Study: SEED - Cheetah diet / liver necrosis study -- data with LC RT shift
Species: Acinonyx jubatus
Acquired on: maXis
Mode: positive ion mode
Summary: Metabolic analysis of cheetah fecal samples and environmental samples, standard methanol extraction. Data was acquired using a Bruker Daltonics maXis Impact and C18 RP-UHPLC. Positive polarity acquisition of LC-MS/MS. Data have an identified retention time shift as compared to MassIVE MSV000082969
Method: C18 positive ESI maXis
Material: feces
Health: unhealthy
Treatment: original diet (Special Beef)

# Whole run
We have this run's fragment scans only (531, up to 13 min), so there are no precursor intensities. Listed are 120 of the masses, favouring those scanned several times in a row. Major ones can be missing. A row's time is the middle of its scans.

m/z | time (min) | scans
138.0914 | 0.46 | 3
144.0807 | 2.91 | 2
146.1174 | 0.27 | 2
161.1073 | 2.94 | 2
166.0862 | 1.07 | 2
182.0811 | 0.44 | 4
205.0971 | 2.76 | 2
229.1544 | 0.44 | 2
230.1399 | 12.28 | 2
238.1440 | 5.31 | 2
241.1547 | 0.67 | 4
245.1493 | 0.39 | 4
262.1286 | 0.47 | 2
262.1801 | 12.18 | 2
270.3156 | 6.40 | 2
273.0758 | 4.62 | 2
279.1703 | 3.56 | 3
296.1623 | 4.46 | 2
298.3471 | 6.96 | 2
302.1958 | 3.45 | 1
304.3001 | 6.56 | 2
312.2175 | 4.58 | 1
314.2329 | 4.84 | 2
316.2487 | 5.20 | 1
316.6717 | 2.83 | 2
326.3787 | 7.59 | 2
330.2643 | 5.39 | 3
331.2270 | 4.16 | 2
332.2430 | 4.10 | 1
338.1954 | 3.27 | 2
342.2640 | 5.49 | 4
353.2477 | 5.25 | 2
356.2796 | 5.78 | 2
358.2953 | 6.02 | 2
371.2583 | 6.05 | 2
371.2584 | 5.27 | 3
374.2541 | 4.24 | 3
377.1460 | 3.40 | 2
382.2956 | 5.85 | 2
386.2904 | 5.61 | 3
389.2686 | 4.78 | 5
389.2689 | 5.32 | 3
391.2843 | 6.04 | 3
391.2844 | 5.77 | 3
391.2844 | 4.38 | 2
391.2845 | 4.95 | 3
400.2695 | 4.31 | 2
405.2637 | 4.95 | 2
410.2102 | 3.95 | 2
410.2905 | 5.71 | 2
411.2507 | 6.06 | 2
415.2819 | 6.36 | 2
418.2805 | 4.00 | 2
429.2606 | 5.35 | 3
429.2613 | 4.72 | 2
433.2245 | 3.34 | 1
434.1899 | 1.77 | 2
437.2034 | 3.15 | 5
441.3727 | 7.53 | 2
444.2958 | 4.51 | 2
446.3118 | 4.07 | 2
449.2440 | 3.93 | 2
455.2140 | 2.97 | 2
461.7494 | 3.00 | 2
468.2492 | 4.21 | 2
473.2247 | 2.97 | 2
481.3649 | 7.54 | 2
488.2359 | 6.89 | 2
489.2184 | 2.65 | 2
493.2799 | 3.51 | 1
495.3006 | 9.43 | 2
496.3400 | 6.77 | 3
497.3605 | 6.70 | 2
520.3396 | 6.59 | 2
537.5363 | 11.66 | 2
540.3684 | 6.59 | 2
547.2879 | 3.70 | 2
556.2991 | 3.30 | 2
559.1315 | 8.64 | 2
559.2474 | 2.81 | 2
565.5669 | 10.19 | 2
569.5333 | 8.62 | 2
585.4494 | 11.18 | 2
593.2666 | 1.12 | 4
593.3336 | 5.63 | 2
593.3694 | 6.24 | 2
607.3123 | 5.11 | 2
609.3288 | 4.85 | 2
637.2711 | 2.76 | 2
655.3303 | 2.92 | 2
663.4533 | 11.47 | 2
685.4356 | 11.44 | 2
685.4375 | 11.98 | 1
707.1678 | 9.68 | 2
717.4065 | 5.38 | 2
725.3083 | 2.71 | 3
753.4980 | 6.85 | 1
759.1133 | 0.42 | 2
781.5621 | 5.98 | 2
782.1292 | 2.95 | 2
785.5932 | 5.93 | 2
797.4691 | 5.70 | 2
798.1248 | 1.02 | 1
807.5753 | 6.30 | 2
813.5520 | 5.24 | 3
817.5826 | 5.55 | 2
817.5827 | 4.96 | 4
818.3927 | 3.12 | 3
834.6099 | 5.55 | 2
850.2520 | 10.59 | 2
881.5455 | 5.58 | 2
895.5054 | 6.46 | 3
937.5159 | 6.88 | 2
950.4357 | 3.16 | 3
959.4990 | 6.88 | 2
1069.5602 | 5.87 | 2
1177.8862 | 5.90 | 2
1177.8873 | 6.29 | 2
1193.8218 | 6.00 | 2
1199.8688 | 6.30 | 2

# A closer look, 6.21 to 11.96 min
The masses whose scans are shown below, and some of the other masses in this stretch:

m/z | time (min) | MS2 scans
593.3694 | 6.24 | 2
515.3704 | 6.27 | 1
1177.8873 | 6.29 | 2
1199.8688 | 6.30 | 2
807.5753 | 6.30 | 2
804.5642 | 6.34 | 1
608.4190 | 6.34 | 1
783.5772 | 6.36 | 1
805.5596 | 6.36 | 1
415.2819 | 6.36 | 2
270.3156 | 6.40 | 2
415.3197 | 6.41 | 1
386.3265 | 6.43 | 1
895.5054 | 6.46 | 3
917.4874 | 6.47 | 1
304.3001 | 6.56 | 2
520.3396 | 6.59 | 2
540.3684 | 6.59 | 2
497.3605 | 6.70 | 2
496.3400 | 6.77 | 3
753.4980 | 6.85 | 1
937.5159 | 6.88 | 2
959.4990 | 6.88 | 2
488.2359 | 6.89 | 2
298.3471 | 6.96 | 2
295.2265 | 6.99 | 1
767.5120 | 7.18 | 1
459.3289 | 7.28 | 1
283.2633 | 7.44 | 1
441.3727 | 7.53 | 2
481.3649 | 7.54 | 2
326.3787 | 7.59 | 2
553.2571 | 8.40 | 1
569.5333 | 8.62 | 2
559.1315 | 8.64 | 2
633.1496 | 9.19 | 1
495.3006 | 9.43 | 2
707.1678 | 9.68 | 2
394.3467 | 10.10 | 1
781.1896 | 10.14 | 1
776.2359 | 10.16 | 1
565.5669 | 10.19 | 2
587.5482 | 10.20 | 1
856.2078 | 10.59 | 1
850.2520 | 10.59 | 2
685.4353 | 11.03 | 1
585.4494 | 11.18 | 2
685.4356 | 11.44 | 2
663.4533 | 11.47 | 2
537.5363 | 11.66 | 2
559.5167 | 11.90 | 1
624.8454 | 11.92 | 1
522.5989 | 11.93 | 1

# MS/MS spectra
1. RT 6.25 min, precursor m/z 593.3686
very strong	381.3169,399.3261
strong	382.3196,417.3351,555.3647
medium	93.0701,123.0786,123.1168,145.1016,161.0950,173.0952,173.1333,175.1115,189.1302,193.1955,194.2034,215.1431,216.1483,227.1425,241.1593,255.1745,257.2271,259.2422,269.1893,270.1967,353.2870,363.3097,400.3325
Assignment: Ion formula probably C33H53O9+. This scan alone may not settle the call. Confidence 0.73.
Fragment ions:
417.3351 = C27H45O3+ (loss of C6H8O6)
400.3325 = C27H44O2+•
399.3261 = C27H43O2+ (loss of C6H10O7)
363.3097 = C20H43O5+
269.1893 = C19H25O+
259.2422 = C19H31+
257.2271 = C19H29+
255.1745 = C18H23O+
241.1593 = C17H21O+
227.1425 = C16H19O+
215.1431 = C15H19O+
193.1955 = C14H25+
175.1115 = C12H15O+
173.1333 = C13H17+
173.0952 = C12H13O+
161.0950 = C11H13O+
145.1016 = C11H13+
123.1168 = C9H15+
93.0701 = C7H9+

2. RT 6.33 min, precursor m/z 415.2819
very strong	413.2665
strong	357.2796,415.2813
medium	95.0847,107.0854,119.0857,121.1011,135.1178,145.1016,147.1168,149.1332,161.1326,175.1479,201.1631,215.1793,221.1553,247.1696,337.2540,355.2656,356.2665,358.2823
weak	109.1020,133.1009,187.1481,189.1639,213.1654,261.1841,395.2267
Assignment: Composition C24H40NaO4+; not identified further. May be an in-source fragment.

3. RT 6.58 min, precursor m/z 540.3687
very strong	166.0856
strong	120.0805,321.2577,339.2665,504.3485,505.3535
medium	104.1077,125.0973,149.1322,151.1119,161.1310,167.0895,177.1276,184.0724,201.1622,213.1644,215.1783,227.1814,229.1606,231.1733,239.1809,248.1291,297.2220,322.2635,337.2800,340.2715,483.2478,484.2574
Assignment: [M+H]+ of C33H49NO5, probably Phe-DCA, CC(CCC(=O)NC(Cc1ccccc1)C(=O)O)C1CCC2C3CCC4CC(O)CCC4(C)C3CC(O)C12C. Confidence 0.71. Likely class: Steroids and steroid derivatives.
Fragment ions:
505.3535 = C33H47NO3+•
504.3485 = C33H46NO3+ (loss of 2 H2O)
321.2577 = C24H33+
297.2220 = C21H29O+
231.1733 = C16H23O+
213.1644 = C16H21+
177.1276 = C12H17O+
166.0856 = C9H12NO2+
151.1119 = C10H15O+
149.1322 = C11H17+
120.0805 = C8H10N+ phenylalanine immonium
104.1077 = C5H14NO+
Chance of each structure for C33H49NO5 [M+H]+:
Phe-DCA, CC(CCC(=O)NC(Cc1ccccc1)C(=O)O)C1CCC2C3CCC4CC(O)CCC4(C)C3CC(O)C12C: 0.71
Phenylalanine conjugated chenodeoxycholic acid, CC(CCC(=O)NC(Cc1ccccc1)C(=O)O)C1CCC2C3C(O)CC4CC(O)CCC4(C)C3CCC12C: 0.04
none of these: 0.25

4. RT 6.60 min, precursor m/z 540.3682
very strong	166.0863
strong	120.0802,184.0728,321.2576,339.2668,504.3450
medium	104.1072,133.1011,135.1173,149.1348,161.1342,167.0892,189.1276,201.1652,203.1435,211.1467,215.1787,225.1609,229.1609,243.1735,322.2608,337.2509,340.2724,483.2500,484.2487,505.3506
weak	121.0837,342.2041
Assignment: [M+H]+ of C33H49NO5, probably Phe-DCA, CC(CCC(=O)NC(Cc1ccccc1)C(=O)O)C1CCC2C3CCC4CC(O)CCC4(C)C3CC(O)C12C. Confidence 0.71. Likely class: Steroids and steroid derivatives.
Fragment ions:
321.2576 = C24H33+
243.1735 = C17H23O+
215.1787 = C16H23+
203.1435 = C14H19O+
189.1276 = C13H17O+
166.0863 = C9H12NO2+
135.1173 = C10H15+
133.1011 = C10H13+
120.0802 = C8H10N+ phenylalanine immonium
104.1072 = C5H14NO+
Chance of each structure for C33H49NO5 [M+H]+:
Phe-DCA, CC(CCC(=O)NC(Cc1ccccc1)C(=O)O)C1CCC2C3CCC4CC(O)CCC4(C)C3CC(O)C12C: 0.71
Phenylalanine conjugated chenodeoxycholic acid, CC(CCC(=O)NC(Cc1ccccc1)C(=O)O)C1CCC2C3C(O)CC4CC(O)CCC4(C)C3CCC12C: 0.04
none of these: 0.25

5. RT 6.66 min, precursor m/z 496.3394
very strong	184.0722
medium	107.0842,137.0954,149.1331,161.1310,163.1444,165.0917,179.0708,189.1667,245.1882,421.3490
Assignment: Ion formula probably C24H51NO7P+. Confidence 0.72. Likely class: Glycerophospholipids.
Fragment ions:
179.0708 = C10H11O3+
165.0917 = C10H13O2+
149.1331 = C11H17+
137.0954 = C9H13O+

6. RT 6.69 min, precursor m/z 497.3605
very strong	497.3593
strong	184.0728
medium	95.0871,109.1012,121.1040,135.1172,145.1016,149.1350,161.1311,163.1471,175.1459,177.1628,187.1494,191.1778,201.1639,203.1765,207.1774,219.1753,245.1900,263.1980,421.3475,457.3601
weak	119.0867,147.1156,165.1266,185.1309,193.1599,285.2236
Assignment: Small ions: 145.1016 C11H13+, 135.1172 C10H15+, 109.1012 C8H13+. Formula: undetermined. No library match.

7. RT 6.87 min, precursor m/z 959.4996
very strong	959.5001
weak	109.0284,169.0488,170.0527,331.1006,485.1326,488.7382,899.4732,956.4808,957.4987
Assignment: Ion C49H76NaO17+, likely [M+Na]+ of C49H76O17; structure open. Another ion of the same compound would help confirm this. Confidence 0.84.
Fragment ions:
959.5001 = precursor
899.4732 = C47H72NaO15+ (loss of C2H4O2)
331.1006 = C12H20NaO9+
169.0488 = C8H9O4+
109.0284 = C6H5O2+

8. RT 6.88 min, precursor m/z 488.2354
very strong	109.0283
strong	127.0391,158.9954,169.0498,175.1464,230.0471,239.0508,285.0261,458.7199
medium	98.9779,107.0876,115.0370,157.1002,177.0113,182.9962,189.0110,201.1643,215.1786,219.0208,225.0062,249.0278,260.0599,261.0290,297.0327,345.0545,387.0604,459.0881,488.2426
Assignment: Small ions: 169.0498 C8H9O4+, 127.0391 C6H7O3+, 109.0283 C6H5O2+. Formula: undetermined. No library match.

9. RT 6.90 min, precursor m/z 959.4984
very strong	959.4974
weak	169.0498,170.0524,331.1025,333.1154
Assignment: Ion C49H76NaO17+, likely [M+Na]+ of C49H76O17; structure open. Another ion of the same compound would help confirm this. Confidence 0.89.
Fragment ions:
959.4974 = precursor
333.1154 = C12H22NaO9+
331.1025 = C14H19O9+
169.0498 = C8H9O4+

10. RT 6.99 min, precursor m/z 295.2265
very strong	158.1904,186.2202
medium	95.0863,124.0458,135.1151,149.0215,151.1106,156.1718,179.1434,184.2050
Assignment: Composition C18H31O3+; not identified further. This scan alone may not settle the call. Much of the strong signal is not assigned to this ion.

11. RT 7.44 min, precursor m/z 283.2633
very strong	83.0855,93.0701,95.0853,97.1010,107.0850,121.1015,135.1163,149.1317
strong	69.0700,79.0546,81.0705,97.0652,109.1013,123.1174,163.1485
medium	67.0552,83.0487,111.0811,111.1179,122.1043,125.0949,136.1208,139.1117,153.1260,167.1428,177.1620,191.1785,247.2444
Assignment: Ion C18H35O2+, likely [M+H]+ of C18H34O2; structure open. Confidence 0.86. Likely class: Fatty Acyls.
Fragment ions:
167.1428 = C11H19O+ (loss of C7H16O)
149.1317 = C11H17+
139.1117 = C9H15O+ (loss of C9H20O)
135.1163 = C10H15+
123.1174 = C9H15+ (loss of C9H20O2)
121.1015 = C9H13+
111.0811 = C7H11O+ (loss of C11H24O)
109.1013 = C8H13+ (loss of C10H22O2)
107.0850 = C8H11+
97.1010 = C7H13+ (loss of C11H22O2)
97.0652 = C6H9O+ (loss of C12H26O)
95.0853 = C7H11+ (loss of C11H24O2)
93.0701 = C7H9+
83.0855 = C6H11+
83.0487 = C5H7O+
81.0705 = C6H9+
79.0546 = C6H7+
69.0700 = C5H9+
67.0552 = C5H7+

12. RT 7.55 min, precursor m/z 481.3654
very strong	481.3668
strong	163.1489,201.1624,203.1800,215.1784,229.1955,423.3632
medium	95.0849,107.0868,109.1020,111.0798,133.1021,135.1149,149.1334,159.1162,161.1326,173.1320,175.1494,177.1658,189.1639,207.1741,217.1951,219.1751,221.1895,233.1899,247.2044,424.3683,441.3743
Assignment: Ion C30H50NaO3+, likely [M+Na]+ of C30H50O3; structure open. Confidence 0.86.
Fragment ions:
481.3668 = precursor
423.3632 = C30H47O+
233.1899 = C16H25O+
229.1955 = C17H25+
221.1895 = C15H25O+
219.1751 = C15H23O+
217.1951 = C16H25+
215.1784 = C16H23+
207.1741 = C14H23O+
203.1800 = C15H23+
189.1639 = C14H21+
173.1320 = C13H17+
163.1489 = C12H19+
161.1326 = C12H17+
159.1162 = C12H15+
149.1334 = C11H17+
133.1021 = C10H13+
111.0798 = C7H11O+
109.1020 = C8H13+
95.0849 = C7H11+

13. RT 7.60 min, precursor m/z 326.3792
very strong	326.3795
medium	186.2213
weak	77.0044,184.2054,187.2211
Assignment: Composition C22H48N+; not identified further. Confidence 0.91. Likely class: Organonitrogen compounds. This scan alone may not settle the call.
Fragment ions:
326.3795 = precursor
186.2213 = C12H28N+ (loss of C10H20)
184.2054 = C12H26N+ (loss of C10H22)

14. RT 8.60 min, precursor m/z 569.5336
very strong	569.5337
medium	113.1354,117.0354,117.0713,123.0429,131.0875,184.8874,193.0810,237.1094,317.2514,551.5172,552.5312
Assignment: Likely inorganic or metal-containing ion. This scan alone may not settle the call. Confidence 0.78.

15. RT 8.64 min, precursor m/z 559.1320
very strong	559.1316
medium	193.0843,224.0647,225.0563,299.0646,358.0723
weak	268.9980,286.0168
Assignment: Ion C25H27N4O7S2+, likely [M+H]+ of C25H26N4O7S2; structure open. This scan alone may not settle the call. Confidence 0.74.
Fragment ions:
559.1316 = precursor
358.0723 = C22H16NS2+
268.9980 = C8H5N4O5S+
193.0843 = C9H11N3O2+•
Chance of each structure for C25H26N4O7S2 [M+H]+:
COc1cccc(C=NNC(=O)C2CN(S(=O)(=O)c3ccccc3)CCN2S(=O)(=O)c2ccccc2)c1O: 0.26
COc1cc(C=NNC(=O)C2CN(S(=O)(=O)c3ccccc3)CCN2S(=O)(=O)c2ccccc2)ccc1O: 0.07
none of these: 0.67

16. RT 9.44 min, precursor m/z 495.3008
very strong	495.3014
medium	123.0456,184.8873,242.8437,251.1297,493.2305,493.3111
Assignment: Ion formula probably C33H39N2O2+. This scan alone may not settle the call.

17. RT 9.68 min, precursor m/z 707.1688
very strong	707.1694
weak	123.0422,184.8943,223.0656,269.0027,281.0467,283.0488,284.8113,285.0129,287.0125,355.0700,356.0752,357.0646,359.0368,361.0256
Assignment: Likely siloxane background ion. This scan alone may not settle the call. Confidence 0.93.

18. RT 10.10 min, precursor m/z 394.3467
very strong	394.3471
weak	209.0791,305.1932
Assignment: Composition C28H44N+; not identified further. This scan alone may not settle the call.

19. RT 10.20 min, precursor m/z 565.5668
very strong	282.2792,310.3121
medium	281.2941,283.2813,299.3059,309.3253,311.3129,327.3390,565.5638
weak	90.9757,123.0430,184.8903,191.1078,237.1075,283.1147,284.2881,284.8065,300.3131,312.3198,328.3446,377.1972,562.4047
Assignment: Ion formula probably C36H73N2O2+. This spectrum alone may not be enough to confirm it.

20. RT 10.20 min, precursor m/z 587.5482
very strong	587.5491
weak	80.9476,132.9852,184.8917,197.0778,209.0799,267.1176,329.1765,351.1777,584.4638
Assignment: Composition C36H72N2NaO2+; not identified further. Another ion of the same compound would help confirm this.

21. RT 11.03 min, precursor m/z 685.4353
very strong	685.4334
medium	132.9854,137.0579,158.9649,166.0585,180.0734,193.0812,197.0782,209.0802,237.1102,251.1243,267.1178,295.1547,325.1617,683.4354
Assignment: Ion formula probably C42H63NaO4P+. Another ion of the same compound would help confirm this.

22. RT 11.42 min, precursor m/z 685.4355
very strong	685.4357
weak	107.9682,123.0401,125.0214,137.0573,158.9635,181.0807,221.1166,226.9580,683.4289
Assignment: Ion formula probably C42H63NaO4P+. This scan alone may not settle the call.

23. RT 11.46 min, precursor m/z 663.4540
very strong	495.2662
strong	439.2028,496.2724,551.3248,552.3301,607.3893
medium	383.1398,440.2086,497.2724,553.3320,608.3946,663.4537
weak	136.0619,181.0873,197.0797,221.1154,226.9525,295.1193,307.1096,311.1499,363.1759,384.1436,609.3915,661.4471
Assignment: Neutral formula C42H63O4P ([M+H]+); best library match Tris(2,4-di-tert-butylphenyl)phosphate, SMILES CC(C)(C)c1ccc(OP(=O)(Oc2ccc(C(C)(C)C)cc2C(C)(C)C)Oc2ccc(C(C)(C)C)cc2C(C)(C)C)c(C(C)(C)C)c1. No standard was run, so an isomer is possible. (Organic acids and derivatives > Organic phosphoric acids and derivatives).
Fragment ions:
607.3893 = C38H56O4P+ (loss of C4H8)
495.2662 = C30H40O4P+ (loss of C12H24)
439.2028 = C26H32O4P+
383.1398 = C22H24O4P+

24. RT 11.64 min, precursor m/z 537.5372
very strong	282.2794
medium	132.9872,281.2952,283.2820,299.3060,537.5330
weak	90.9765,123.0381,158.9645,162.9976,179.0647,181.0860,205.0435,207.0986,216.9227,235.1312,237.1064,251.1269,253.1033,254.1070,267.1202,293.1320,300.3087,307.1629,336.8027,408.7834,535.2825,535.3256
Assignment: Ion C34H69N2O2+, likely [M+H]+ of C34H68N2O2; structure open. This scan alone may not settle the call. Confidence 0.71.
Fragment ions:
537.5330 = precursor
299.3060 = C18H39N2O+
282.2794 = C18H36NO+
281.2952 = C18H37N2+
Chance of each structure for C34H68N2O2 [M+H]+:
N-[2-(hexadecanoylamino)ethyl]hexadecanamide, CCCCCCCCCCCCCCCC(=O)NCCNC(=O)CCCCCCCCCCCCCCC: 0.40
none of these: 0.60

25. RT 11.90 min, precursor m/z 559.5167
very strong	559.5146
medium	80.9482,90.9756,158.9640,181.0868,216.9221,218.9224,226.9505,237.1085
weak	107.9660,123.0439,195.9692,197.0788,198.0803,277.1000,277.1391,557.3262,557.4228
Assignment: Likely inorganic or metal-containing ion. Confidence 0.80.

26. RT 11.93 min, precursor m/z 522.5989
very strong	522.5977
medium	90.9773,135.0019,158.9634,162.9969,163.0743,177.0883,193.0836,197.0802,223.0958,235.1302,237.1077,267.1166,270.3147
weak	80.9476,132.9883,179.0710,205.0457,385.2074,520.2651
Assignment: Ion formula probably C36H76N+. This scan alone may not settle the call.

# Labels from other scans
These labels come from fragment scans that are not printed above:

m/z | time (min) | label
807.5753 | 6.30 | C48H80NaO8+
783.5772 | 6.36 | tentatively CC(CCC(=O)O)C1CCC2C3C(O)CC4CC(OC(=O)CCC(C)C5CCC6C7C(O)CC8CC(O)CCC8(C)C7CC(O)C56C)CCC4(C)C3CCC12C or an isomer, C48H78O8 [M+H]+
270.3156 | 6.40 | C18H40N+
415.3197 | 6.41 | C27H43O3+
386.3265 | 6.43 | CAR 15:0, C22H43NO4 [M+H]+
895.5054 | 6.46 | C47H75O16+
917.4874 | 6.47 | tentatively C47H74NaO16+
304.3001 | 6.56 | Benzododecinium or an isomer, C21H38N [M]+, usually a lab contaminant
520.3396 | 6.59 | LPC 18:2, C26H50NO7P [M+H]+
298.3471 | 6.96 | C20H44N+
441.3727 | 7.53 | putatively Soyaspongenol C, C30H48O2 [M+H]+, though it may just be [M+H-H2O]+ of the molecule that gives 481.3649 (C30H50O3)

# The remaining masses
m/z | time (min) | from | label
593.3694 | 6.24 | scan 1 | tentatively C33H53O9+
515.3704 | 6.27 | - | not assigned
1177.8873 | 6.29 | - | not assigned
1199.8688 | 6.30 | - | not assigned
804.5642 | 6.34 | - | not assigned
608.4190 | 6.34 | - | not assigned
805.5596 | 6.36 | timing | probably [M+Na]+ of the molecule that gives 783.5772 (C48H78O8)
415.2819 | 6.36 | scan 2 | probably C24H40NaO4+
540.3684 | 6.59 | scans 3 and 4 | likely Phe-DCA, C33H49NO5 [M+H]+
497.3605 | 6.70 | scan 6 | not assigned
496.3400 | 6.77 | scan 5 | tentatively C24H51NO7P+
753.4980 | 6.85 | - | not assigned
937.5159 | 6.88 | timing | probably [M+H]+ of the molecule that gives 959.4990 (C49H76O17)
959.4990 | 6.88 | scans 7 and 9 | probably C49H76O17 [M+Na]+
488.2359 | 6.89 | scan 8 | not assigned
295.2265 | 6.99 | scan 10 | probably C18H31O3+ (the spectrum may be mixed)
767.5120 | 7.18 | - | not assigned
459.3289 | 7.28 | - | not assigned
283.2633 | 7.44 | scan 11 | probably C18H34O2 [M+H]+
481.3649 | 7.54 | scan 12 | probably C30H50O3 [M+Na]+
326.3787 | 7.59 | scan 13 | probably C22H48N+
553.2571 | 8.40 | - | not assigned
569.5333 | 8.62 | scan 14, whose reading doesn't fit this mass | not assigned
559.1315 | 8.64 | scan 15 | probably C25H26N4O7S2 [M+H]+
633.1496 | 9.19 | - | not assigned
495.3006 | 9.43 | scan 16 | tentatively C33H39N2O2+
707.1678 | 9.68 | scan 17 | probably a siloxane background ion
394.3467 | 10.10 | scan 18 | probably C28H44N+
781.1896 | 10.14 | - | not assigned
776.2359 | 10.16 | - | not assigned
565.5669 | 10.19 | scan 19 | tentatively C36H73N2O2+
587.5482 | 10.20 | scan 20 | probably C36H72N2NaO2+
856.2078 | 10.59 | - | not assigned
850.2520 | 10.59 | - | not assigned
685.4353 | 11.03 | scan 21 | tentatively C42H63NaO4P+
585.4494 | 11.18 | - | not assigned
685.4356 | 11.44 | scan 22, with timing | probably [M+Na]+ of the molecule that gives 663.4533 (putatively Tris(2,4-di-tert-butylphenyl)phosphate), usually a lab contaminant
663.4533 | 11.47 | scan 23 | putatively Tris(2,4-di-tert-butylphenyl)phosphate, C42H63O4P [M+H]+, usually a lab contaminant
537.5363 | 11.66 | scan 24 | probably C34H68N2O2 [M+H]+
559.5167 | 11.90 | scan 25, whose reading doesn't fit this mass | not assigned
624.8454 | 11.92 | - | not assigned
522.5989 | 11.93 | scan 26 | tentatively C36H76N+

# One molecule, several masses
- At 6.36 min, 2 masses probably come from one molecule, tentatively CC(CCC(=O)O)C1CCC2C3C(O)CC4CC(OC(=O)CCC(C)C5CCC6C7C(O)CC8CC(O)CCC8(C)C7CC(O)C56C)CCC4(C)C3CCC12C or an isomer (C48H78O8): 783.5772 [M+H]+ and 805.5596 [M+Na]+.
- At 6.88 min, 2 masses probably come from one molecule, C49H76O17: 959.4990 [M+Na]+ and 937.5159 [M+H]+.
- At 11.47 min, 2 masses probably come from one molecule, putatively Tris(2,4-di-tert-butylphenyl)phosphate (C42H63O4P), usually a lab contaminant: 663.4533 [M+H]+ and 685.4356 [M+Na]+.